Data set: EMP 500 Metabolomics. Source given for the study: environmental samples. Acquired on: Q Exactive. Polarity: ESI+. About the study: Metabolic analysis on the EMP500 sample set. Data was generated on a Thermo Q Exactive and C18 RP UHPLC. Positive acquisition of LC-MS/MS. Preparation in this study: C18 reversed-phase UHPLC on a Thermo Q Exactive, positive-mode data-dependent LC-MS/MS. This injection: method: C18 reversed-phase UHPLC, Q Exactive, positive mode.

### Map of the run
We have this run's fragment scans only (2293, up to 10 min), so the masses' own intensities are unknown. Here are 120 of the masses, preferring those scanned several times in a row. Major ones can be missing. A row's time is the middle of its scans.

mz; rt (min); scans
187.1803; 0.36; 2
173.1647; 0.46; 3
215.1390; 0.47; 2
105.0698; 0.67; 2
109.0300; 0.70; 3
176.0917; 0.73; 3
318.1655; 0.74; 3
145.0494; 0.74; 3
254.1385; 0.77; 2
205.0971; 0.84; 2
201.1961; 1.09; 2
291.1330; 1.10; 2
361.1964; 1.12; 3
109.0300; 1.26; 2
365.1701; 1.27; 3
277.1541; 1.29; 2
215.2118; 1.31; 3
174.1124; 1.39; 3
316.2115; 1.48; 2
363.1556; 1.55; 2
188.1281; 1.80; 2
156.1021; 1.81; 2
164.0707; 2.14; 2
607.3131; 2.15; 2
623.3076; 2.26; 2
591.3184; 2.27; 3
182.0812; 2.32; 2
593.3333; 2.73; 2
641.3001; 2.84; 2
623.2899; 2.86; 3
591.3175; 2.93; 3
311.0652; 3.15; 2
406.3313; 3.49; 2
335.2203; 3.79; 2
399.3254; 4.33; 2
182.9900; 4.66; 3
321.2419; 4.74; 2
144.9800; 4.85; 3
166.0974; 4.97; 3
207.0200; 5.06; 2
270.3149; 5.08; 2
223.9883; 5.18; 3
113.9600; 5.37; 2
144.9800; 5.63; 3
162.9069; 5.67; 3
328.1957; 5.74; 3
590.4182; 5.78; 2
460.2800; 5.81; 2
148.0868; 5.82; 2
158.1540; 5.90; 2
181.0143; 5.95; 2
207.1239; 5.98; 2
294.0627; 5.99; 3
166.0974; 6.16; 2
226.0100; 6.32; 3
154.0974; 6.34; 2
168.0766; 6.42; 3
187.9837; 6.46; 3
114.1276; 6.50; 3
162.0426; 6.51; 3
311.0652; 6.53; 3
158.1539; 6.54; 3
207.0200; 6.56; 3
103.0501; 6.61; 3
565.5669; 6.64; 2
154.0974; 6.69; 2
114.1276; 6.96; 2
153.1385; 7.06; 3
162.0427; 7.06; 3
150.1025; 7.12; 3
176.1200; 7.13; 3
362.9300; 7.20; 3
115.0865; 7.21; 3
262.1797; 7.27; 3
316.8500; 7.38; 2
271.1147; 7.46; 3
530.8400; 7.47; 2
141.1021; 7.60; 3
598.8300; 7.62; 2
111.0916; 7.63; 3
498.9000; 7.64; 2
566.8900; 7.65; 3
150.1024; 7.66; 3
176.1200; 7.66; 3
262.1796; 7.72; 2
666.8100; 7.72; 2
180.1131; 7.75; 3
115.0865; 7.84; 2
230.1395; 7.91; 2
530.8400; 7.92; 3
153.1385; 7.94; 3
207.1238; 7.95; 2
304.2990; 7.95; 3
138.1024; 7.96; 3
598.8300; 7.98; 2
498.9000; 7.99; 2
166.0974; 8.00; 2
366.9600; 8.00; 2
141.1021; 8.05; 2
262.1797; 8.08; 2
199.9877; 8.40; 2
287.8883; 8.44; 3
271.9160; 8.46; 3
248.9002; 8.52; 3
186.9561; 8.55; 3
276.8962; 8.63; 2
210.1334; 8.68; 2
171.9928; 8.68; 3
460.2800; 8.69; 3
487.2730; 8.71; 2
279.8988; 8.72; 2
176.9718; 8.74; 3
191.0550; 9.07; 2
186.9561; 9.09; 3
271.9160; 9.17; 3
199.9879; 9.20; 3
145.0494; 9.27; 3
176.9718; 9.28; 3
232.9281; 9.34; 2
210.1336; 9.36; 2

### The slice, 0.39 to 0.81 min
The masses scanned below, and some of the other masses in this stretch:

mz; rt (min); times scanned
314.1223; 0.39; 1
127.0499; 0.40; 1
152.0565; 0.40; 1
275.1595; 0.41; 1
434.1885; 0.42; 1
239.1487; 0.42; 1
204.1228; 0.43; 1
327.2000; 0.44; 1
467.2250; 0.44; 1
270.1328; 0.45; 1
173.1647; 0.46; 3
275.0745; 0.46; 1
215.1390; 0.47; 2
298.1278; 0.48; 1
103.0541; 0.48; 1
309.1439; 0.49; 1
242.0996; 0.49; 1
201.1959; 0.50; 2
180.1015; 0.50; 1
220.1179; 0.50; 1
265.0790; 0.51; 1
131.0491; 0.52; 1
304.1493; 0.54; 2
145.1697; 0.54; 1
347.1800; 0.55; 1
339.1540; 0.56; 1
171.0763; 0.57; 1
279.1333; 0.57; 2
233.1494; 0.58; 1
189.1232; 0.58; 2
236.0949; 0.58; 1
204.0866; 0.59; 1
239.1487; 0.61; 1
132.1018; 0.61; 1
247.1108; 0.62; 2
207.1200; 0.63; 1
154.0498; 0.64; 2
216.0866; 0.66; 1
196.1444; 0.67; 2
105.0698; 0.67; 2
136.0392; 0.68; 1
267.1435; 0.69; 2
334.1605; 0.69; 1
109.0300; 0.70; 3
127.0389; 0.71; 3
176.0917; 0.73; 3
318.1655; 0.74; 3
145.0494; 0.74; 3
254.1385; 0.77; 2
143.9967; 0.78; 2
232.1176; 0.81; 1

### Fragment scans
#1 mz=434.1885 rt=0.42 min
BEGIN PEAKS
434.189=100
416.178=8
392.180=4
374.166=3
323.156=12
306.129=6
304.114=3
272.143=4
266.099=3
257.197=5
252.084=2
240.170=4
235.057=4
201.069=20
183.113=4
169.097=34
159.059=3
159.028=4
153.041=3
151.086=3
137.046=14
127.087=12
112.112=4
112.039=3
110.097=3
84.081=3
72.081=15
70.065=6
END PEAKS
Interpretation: Ion C17H32N5O4S2+, likely [M+H]+ of C17H31N5O4S2; structure open. (p = 0.86). Likely class: Carboxylic acids and derivatives.
Peak formulas, by exact mass: 434.189: C17H32N5O4S2+ precursor; 416.178: C17H30N5O3S2+ (loss of H2O); 323.156: C12H27N4O2S2+; 304.114: C12H22N3O2S2+; 272.143: C12H22N3O2S+; 266.099: C9H20N3O2S2+; 257.197: C12H25N4O2+; 240.170: C12H22N3O2+; 183.113: C9H15N2O2+; 169.097: C8H13N2O2+; 159.059: C6H11N2OS+; 159.028: C4H5N3O4+•; 151.086: C8H11N2O+; 127.087: C6H11N2O+; 112.112: C7H14N+; 112.039: C5H6NO2+; 110.097: C7H12N+; 84.081: C5H10N+; 72.081: C4H10N+; 70.065: C4H8N+

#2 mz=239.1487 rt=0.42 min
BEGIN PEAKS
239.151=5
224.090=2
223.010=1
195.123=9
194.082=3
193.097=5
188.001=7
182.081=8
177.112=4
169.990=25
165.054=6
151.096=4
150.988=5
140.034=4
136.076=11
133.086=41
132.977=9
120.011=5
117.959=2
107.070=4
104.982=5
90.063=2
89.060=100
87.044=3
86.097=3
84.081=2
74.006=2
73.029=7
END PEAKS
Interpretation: [M+H]+ of C10H22O6, probably pentaethylene glycol, OCCOCCOCCOCCOCCO. (p = 0.75). Likely class: Organooxygen compounds.
Peak formulas, by exact mass: 239.151: C10H23O6+ precursor; 195.123: C8H19O5+ (loss of C2H4O); 133.086: C6H13O3+ from *CCOCCOCCO; 89.060: C4H9O2+ from *CCOCCO; 73.029: C3H5O2+
Possible structures for C10H22O6 [M+H]+ (probability): pentaethylene glycol, OCCOCCOCCOCCOCCO 0.75; not listed 0.25

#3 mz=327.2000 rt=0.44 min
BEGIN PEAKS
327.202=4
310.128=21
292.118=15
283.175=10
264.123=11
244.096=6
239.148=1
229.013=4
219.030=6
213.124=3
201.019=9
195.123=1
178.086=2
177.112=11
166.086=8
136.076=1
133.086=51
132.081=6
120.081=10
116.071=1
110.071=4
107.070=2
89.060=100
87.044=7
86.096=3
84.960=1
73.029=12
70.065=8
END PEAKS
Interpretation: Small ions: 133.086 C6H13O3+, 120.081 C8H10N+, 89.060 C4H9O2+, 87.044 C4H7O2+, 73.029 C3H5O2+, 70.065 C4H8N+. Often a marker: 133.086 (polyethylene glycol unit), 89.060 (polyethylene glycol unit); isomers are possible. Ranked ion formulas (unconfirmed): C14H31O8+, score 0.08. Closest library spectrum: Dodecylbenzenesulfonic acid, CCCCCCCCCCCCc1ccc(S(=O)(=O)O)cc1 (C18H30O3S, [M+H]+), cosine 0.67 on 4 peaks; too weak to name it.

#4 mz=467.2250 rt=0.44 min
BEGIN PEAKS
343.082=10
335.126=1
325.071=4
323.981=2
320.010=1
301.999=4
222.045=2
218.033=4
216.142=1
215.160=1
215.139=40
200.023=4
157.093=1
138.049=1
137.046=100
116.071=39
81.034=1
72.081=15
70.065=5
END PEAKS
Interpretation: Small ions: 137.046 C5H5N4O+, 116.071 C5H10NO2+, 72.081 C4H10N+, 70.065 C4H8N+.

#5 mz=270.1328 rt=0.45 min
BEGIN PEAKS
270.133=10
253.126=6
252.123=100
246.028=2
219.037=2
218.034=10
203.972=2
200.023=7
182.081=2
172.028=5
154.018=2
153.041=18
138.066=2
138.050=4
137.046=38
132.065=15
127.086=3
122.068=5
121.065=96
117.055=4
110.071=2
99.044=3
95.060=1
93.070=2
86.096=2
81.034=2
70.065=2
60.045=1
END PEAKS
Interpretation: Ion C13H20NO5+, likely [M+H]+ of C13H19NO5; structure open. (p = 0.94).
Peak formulas, by exact mass: 270.133: C13H20NO5+ precursor; 252.123: C13H18NO4+ (loss of H2O); 132.065: C5H10NO3+; 121.065: C8H9O+

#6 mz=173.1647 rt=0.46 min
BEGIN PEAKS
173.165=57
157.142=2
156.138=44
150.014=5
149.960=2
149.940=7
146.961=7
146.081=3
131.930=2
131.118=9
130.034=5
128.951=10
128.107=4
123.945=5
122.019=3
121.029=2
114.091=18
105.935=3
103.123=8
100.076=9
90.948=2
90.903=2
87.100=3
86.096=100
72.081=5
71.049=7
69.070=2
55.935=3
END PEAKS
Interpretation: Ion C9H21N2O+, likely [M+H]+ of C9H20N2O; structure open. (p = 0.95). Likely class: Carboximidic acids and derivatives.
Peak formulas, by exact mass: 173.165: C9H21N2O+ precursor; 156.138: C9H18NO+ (loss of NH3); 131.118: C6H15N2O+ (loss of C3H6); 128.107: C7H14NO+ (loss of C2H7N); 114.091: C6H12NO+ (loss of C3H9N); 103.123: C5H15N2+ (loss of C4H6O); 100.076: C5H10NO+ (loss of C4H11N); 86.096: C5H12N+ (loss of C4H9NO); 72.081: C4H10N+; 71.049: C4H7O+

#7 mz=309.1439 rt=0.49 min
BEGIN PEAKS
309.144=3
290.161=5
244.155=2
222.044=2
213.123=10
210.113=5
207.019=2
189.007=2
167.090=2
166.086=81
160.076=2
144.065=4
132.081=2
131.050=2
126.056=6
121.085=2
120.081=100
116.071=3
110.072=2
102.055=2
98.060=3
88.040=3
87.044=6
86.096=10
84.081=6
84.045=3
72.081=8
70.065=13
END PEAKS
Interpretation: Ion C15H21N2O5+, likely [M+H]+ of C15H20N2O5; structure open. (p = 0.75). Likely class: Carboxylic acids and derivatives.
Peak formulas, by exact mass: 309.144: C15H21N2O5+ precursor; 213.123: C10H17N2O3+ (loss of C5H4O2); 210.113: C11H16NO3+ (loss of C4H5NO2); 166.086: C9H12NO2+; 144.065: C6H10NO3+; 126.056: C6H8NO2+; 120.081: C8H10N+; 87.044: C4H7O2+; 86.096: C5H12N+; 84.081: C5H10N+; 72.081: C4H10N+; 70.065: C4H8N+

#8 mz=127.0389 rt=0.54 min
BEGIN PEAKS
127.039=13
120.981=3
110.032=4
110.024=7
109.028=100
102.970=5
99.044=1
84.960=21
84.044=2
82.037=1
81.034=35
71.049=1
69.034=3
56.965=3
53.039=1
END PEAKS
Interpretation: Ion formula C6H7O3+; adduct and structure open. (p = 1.00).
Peak formulas, by exact mass: 127.039: C6H7O3+ precursor; 109.028: C6H5O2+ (loss of H2O); 81.034: C5H5O+ (loss of CH2O2)

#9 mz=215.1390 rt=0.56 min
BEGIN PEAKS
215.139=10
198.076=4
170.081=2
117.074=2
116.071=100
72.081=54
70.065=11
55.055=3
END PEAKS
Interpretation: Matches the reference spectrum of Valylproline. Formula C10H18N2O3, ion [M+H]+, structure CC(C)C(N)C(=O)N1CCCC1C(=O)O. Class: Organic acids and derivatives > Carboxylic acids and derivatives.
Peak formulas, by exact mass: 215.139: C10H19N2O3+ precursor; 170.081: C8H12NO3+ (loss of C2H7N); 116.071: C5H10NO2+ from *N1CCCC1C(=O)O; 72.081: C4H10N+ valine immonium; 70.065: C4H8N+ pyrrolinium (proline/pyrrolidine immonium); 55.055: C4H7+

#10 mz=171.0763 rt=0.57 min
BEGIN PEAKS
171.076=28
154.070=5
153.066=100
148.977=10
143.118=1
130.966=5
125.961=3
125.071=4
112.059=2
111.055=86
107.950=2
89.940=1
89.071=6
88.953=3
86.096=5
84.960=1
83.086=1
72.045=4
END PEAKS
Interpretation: Ion C7H11N2O3+, likely [M+H]+ of C7H10N2O3; structure open. (p = 0.90).
Peak formulas, by exact mass: 171.076: C7H11N2O3+ precursor; 153.066: C7H9N2O2+ (loss of H2O); 125.071: C6H9N2O+ (loss of CH2O2); 111.055: C5H7N2O+ (loss of C2H4O2); 89.071: C3H9N2O+ (loss of C4H2O2)
Possible structures for C7H10N2O3 [M+H]+ (probability): 3-(6-oxo-4,5-dihydro-1H-pyridazin-3-yl)propanoic acid, O=C(O)CCC1=NN=C(O)CC1 0.06; 3-(5-methyl-2-oxo-1,3-dihydroimidazol-4-yl)propanoic acid, Cc1[nH]c(=O)[nH]c1CCC(=O)O 0.05; 3-(1-methyl-5-oxo-4H-imidazol-4-yl)propanoic acid, CN1C=NC(CCC(=O)O)C1=O 0.03; not listed 0.86

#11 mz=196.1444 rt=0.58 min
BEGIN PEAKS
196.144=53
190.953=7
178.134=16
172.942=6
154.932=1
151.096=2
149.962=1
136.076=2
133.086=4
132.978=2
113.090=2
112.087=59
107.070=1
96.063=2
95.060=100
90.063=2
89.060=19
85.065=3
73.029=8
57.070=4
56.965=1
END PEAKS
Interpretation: Ion C10H18N3O+, likely [M+H]+ of C10H17N3O; structure open. (p = 0.97). Likely class: Fatty Acyls.
Peak formulas, by exact mass: 196.144: C10H18N3O+ precursor; 178.134: C10H16N3+ (loss of H2O); 112.087: C5H10N3+ (loss of C5H8O); 95.060: C5H7N2+

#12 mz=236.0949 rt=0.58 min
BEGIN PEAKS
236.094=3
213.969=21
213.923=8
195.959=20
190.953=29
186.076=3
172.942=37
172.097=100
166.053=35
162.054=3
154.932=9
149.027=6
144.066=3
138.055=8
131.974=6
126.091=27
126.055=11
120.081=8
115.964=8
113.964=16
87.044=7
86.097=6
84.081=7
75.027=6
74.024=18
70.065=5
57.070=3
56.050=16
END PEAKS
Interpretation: Ion C9H18NO4S+, likely [M+H]+ of C9H17NO4S; structure open. (p = 0.90).
Peak formulas, by exact mass: 236.094: C9H18NO4S+ precursor; 172.097: C8H14NO3+ (loss of CH4OS); 166.053: C5H12NO3S+ (loss of C4H6O); 149.027: C5H9O3S+ (loss of C4H9NO); 138.055: C7H8NO2+; 126.091: C7H12NO+; 126.055: C6H8NO2+; 120.081: C8H10N+; 113.964: C3NO2S+; 87.044: C4H7O2+; 86.097: C5H12N+; 84.081: C5H10N+; 74.024: C2H4NO2+; 70.065: C4H8N+; 56.050: C3H6N+

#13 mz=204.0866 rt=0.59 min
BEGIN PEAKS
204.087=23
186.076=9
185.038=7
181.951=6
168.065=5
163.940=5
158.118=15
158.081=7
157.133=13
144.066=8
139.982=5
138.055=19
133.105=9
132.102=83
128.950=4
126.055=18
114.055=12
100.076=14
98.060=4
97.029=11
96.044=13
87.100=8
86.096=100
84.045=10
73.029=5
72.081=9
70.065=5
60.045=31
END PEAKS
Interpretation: Ion formula C8H14NO5+; adduct and structure open. (p = 1.00). Likely class: Carboxylic acids and derivatives.
Peak formulas, by exact mass: 204.087: C8H14NO5+ precursor; 186.076: C8H12NO4+ (loss of H2O); 168.065: C8H10NO3+ (loss of 2 H2O); 158.081: C7H12NO3+ (loss of CH2O2); 144.066: C6H10NO3+ (loss of C2H4O2); 138.055: C7H8NO2+; 132.102: C6H14NO2+ (loss of C2O3); 126.055: C6H8NO2+ (loss of C2H6O3); 114.055: C5H8NO2+ (loss of C3H6O3); 100.076: C5H10NO+; 98.060: C5H8NO+; 97.029: C5H5O2+; 96.044: C5H6NO+; 86.096: C5H12N+; 84.045: C4H6NO+; 73.029: C3H5O2+; 72.081: C4H10N+; 70.065: C4H8N+; 60.045: C2H6NO+

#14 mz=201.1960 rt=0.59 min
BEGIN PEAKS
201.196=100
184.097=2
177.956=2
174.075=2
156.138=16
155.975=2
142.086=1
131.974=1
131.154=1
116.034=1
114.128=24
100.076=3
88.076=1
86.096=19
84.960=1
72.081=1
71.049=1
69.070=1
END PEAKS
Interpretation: Level 3: related to the [M+H]+ ion of a known compound, CCNCCCCCNC(C)=O, with +C2H4 (+28.0313 Da). (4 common, 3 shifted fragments) Ion C11H25N2O+, neutral C11H24N2O. Treat the relationship as a lead only.
Peak formulas, by exact mass: 201.196: C11H25N2O+ precursor; 156.138: C9H18NO+ (loss of C2H7N); 131.154: C7H19N2+ (loss of C4H6O); 114.128: C7H16N+ (loss of C4H9NO); 100.076: C5H10NO+; 88.076: C4H10NO+; 86.096: C5H12N+; 69.070: C5H9+

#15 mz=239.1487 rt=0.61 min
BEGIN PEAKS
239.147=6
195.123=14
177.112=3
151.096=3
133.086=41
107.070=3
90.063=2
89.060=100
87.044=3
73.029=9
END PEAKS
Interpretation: Ion formula C10H23O6+; adduct and structure open. (p = 1.00). Likely class: Organooxygen compounds. Possibly formed in the source.
Peak formulas, by exact mass: 239.147: C10H23O6+ precursor; 195.123: C8H19O5+ (loss of C2H4O); 133.086: C6H13O3+; 89.060: C4H9O2+; 73.029: C3H5O2+

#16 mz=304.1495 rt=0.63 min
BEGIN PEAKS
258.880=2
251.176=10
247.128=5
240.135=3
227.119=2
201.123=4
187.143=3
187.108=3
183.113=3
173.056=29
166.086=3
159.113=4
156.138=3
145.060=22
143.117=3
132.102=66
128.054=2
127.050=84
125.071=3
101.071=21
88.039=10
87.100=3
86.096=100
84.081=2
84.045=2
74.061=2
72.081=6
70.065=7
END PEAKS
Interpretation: Ion C12H22N3O6+, likely [M+H]+ of C12H21N3O6; structure open. (p = 0.98).
Peak formulas, by exact mass: 247.128: C10H19N2O5+ (loss of C2H3NO); 173.056: C6H9N2O4+; 145.060: C5H9N2O3+; 132.102: C6H14NO2+; 127.050: C5H7N2O2+; 101.071: C4H9N2O+; 88.039: C3H6NO2+; 86.096: C5H12N+; 72.081: C4H10N+; 70.065: C4H8N+
Possible structures for C12H21N3O6 [M+H]+ (probability): Gly-Asp-Leu, CC(C)CC(NC(=O)C(CC(=O)O)NC(=O)CN)C(=O)O 0.11; Gly-Asp-Ile, CCC(C)C(NC(=O)C(CC(=O)O)NC(=O)CN)C(=O)O 0.11; not listed 0.78

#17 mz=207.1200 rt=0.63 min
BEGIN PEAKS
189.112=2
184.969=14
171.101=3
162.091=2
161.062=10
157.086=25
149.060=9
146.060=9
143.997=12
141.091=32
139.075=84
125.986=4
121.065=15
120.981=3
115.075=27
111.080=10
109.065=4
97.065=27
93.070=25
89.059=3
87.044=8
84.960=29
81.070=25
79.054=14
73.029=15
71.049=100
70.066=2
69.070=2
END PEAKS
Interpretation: Small ions: 93.070 C7H9+, 81.070 C6H9+, 79.054 C6H7+.

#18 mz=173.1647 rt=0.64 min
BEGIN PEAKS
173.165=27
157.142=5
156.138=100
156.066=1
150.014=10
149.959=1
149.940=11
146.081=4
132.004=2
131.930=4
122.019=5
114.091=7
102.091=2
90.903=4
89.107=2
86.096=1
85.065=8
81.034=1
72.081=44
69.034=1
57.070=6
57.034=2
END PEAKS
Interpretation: Ion C9H21N2O+, likely [M+H]+ of C9H20N2O; structure open. (p = 0.98). Likely class: Carboximidic acids and derivatives.
Peak formulas, by exact mass: 173.165: C9H21N2O+ precursor; 156.138: C9H18NO+ (loss of NH3); 114.091: C6H12NO+ (loss of C3H9N); 85.065: C5H9O+ (loss of C4H12N2); 72.081: C4H10N+; 57.070: C4H9+

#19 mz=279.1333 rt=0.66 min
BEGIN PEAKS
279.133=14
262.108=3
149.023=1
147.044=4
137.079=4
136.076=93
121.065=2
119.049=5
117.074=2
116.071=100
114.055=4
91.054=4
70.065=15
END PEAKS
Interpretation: Putatively tyrosyl-proline (C14H18N2O4, [M+H]+): c1cc(O)ccc1CC(N)C(=O)N1CCCC1C(=O)O. Class: Carboxylic acids and derivatives.
Peak formulas, by exact mass: 279.133: C14H19N2O4+ precursor; 262.108: C14H16NO4+ (loss of NH3); 147.044: C9H7O2+; 136.076: C8H10NO+ tyrosine immonium; 121.065: C8H9O+; 119.049: C8H7O+; 116.071: C5H10NO2+ from *N1CCCC1C(=O)O; 114.055: C5H8NO2+ from *N1CCCC1C(=O)O; 91.054: C7H7+ benzyl/tropylium; 70.065: C4H8N+ pyrrolinium (proline/pyrrolidine immonium)

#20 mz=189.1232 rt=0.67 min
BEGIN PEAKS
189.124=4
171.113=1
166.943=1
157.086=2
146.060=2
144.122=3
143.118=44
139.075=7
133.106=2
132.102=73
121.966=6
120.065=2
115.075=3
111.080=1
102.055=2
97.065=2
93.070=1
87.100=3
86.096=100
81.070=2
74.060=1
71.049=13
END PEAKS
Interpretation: Ion C8H17N2O3+, likely [M+H]+ of C8H16N2O3; structure open. (p = 0.95). Likely class: Carboxylic acids and derivatives.
Peak formulas, by exact mass: 189.124: C8H17N2O3+ precursor; 143.118: C7H15N2O+ (loss of CH2O2); 132.102: C6H14NO2+ (loss of C2H3NO); 86.096: C5H12N+; 71.049: C4H7O+
Possible structures for C8H16N2O3 [M+H]+ (probability): Gly-Ile, CCC(C)C(NC(=O)CN)C(=O)O 0.15; Gly-Leu, CC(C)CC(NC(=O)CN)C(=O)O 0.12; not listed 0.73

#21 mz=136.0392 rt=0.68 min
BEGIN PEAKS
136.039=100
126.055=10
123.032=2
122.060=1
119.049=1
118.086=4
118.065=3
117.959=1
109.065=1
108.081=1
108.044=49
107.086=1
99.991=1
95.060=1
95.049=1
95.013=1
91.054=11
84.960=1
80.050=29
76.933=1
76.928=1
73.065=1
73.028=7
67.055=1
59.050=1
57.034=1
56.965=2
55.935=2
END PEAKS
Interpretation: [M+H-H2O]+ of C7H7NO3; best candidate, uncertain: 5-Aminosalicylic acid, Nc1ccc(O)c(C(=O)O)c1. (p = 0.63). Likely class: Benzene and substituted derivatives.
Peak formulas, by exact mass: 136.039: C7H6NO2+ precursor; 108.044: C6H6NO+ (loss of CO); 80.050: C5H6N+ (loss of C2O2)
Possible structures for C7H7NO3 [M+H-H2O]+ (probability): 5-Aminosalicylic acid, Nc1ccc(O)c(C(=O)O)c1 0.63; 3-Hydroxyanthranilic acid, Nc1c(O)cccc1C(=O)O 0.06; 3-aminosalicylic acid, Nc1cccc(C(=O)O)c1O 0.04; not listed 0.27

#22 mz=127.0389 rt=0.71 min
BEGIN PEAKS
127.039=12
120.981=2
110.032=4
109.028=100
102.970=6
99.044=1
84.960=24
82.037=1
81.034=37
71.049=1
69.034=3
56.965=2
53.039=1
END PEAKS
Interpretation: Ion formula C6H7O3+; adduct and structure open. (p = 1.00).
Peak formulas, by exact mass: 127.039: C6H7O3+ precursor; 109.028: C6H5O2+ (loss of H2O); 81.034: C5H5O+ (loss of CH2O2)

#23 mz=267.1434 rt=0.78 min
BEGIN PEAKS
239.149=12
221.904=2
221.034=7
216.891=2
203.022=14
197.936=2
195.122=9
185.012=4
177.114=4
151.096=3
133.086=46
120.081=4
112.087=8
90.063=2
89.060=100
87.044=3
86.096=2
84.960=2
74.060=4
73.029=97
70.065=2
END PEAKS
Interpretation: Ion C11H23O7+, likely [M+H]+ of C11H22O7; structure open. (p = 0.98). Likely class: Carboxylic acids and derivatives.
Peak formulas, by exact mass: 239.149: C10H23O6+ (loss of CO); 195.122: C8H19O5+ (loss of C3H4O2); 133.086: C6H13O3+; 89.060: C4H9O2+; 73.029: C3H5O2+
Possible structures for C11H22O7 [M+H]+ (probability): O=COCCOCCOCCOCCOCCO (in silico) 0.22; not listed 0.78

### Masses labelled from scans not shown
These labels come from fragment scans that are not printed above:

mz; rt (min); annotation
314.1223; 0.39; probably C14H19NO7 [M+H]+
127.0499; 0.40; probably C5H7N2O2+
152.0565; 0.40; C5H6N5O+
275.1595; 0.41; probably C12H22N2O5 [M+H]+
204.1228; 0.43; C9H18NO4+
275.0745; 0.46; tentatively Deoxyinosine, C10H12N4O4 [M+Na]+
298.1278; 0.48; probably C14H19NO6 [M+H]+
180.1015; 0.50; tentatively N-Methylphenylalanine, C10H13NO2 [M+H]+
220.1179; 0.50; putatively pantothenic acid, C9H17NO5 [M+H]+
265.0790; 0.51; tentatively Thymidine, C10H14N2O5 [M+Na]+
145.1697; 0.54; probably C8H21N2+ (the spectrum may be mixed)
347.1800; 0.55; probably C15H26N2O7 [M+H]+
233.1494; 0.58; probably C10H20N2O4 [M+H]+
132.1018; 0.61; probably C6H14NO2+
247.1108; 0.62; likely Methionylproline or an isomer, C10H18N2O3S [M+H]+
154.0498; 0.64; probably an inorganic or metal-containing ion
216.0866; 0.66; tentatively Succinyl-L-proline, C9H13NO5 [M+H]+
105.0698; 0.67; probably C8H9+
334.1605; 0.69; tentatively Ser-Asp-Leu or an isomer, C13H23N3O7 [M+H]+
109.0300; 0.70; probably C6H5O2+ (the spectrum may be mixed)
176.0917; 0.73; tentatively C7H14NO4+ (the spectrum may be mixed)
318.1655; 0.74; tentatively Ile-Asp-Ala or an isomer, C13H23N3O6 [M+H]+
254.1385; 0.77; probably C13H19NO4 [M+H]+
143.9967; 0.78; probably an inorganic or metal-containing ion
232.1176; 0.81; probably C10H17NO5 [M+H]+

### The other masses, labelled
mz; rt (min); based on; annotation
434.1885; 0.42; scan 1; probably C17H31N5O4S2 [M+H]+
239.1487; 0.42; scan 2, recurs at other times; likely pentaethylene glycol, C10H22O6 [M+H]+, usually a lab contaminant (perhaps background, or a peak's tail)
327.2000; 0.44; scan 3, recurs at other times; not assigned (perhaps background, or a peak's tail)
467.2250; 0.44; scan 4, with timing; probably [2M+K]+ of the molecule that gives 215.1390 (putatively Valylproline)
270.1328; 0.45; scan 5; probably C13H19NO5 [M+H]+
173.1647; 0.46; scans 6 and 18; probably C9H20N2O [M+H]+
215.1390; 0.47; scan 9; putatively Valylproline, C10H18N2O3 [M+H]+
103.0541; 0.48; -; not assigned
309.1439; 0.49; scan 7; probably C15H20N2O5 [M+H]+
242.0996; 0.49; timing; probably [M+Na]+ of the molecule that gives 220.1179 (putatively pantothenic acid)
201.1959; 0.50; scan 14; probably C11H24N2O [M+H]+
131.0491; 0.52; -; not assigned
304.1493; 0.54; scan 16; probably C12H21N3O6 [M+H]+
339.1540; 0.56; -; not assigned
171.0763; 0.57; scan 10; probably C7H10N2O3 [M+H]+
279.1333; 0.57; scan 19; putatively tyrosyl-proline, C14H18N2O4 [M+H]+
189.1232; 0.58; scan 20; probably C8H16N2O3 [M+H]+
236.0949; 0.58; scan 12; probably C9H17NO4S [M+H]+
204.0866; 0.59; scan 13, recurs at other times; C8H14NO5+ (perhaps background, or a peak's tail)
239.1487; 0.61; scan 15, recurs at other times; C10H23O6+ (perhaps background, or a peak's tail)
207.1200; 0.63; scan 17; not assigned
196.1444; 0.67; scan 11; probably C10H17N3O [M+H]+
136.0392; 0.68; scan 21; tentatively 5-Aminosalicylic acid, C7H7NO3 [M+H-H2O]+
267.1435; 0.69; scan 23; probably C11H22O7 [M+H]+
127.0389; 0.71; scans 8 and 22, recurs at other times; C6H7O3+ (perhaps background, or a peak's tail)
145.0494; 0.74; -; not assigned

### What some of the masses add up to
- At 0.47 min, 2 masses probably come from one molecule, putatively Valylproline (C10H18N2O3): 215.1390 [M+H]+ and 467.2250 [2M+K]+.
- At 0.50 min, 2 masses probably come from one molecule, putatively pantothenic acid (C9H17NO5): 220.1179 [M+H]+ and 242.0996 [M+Na]+.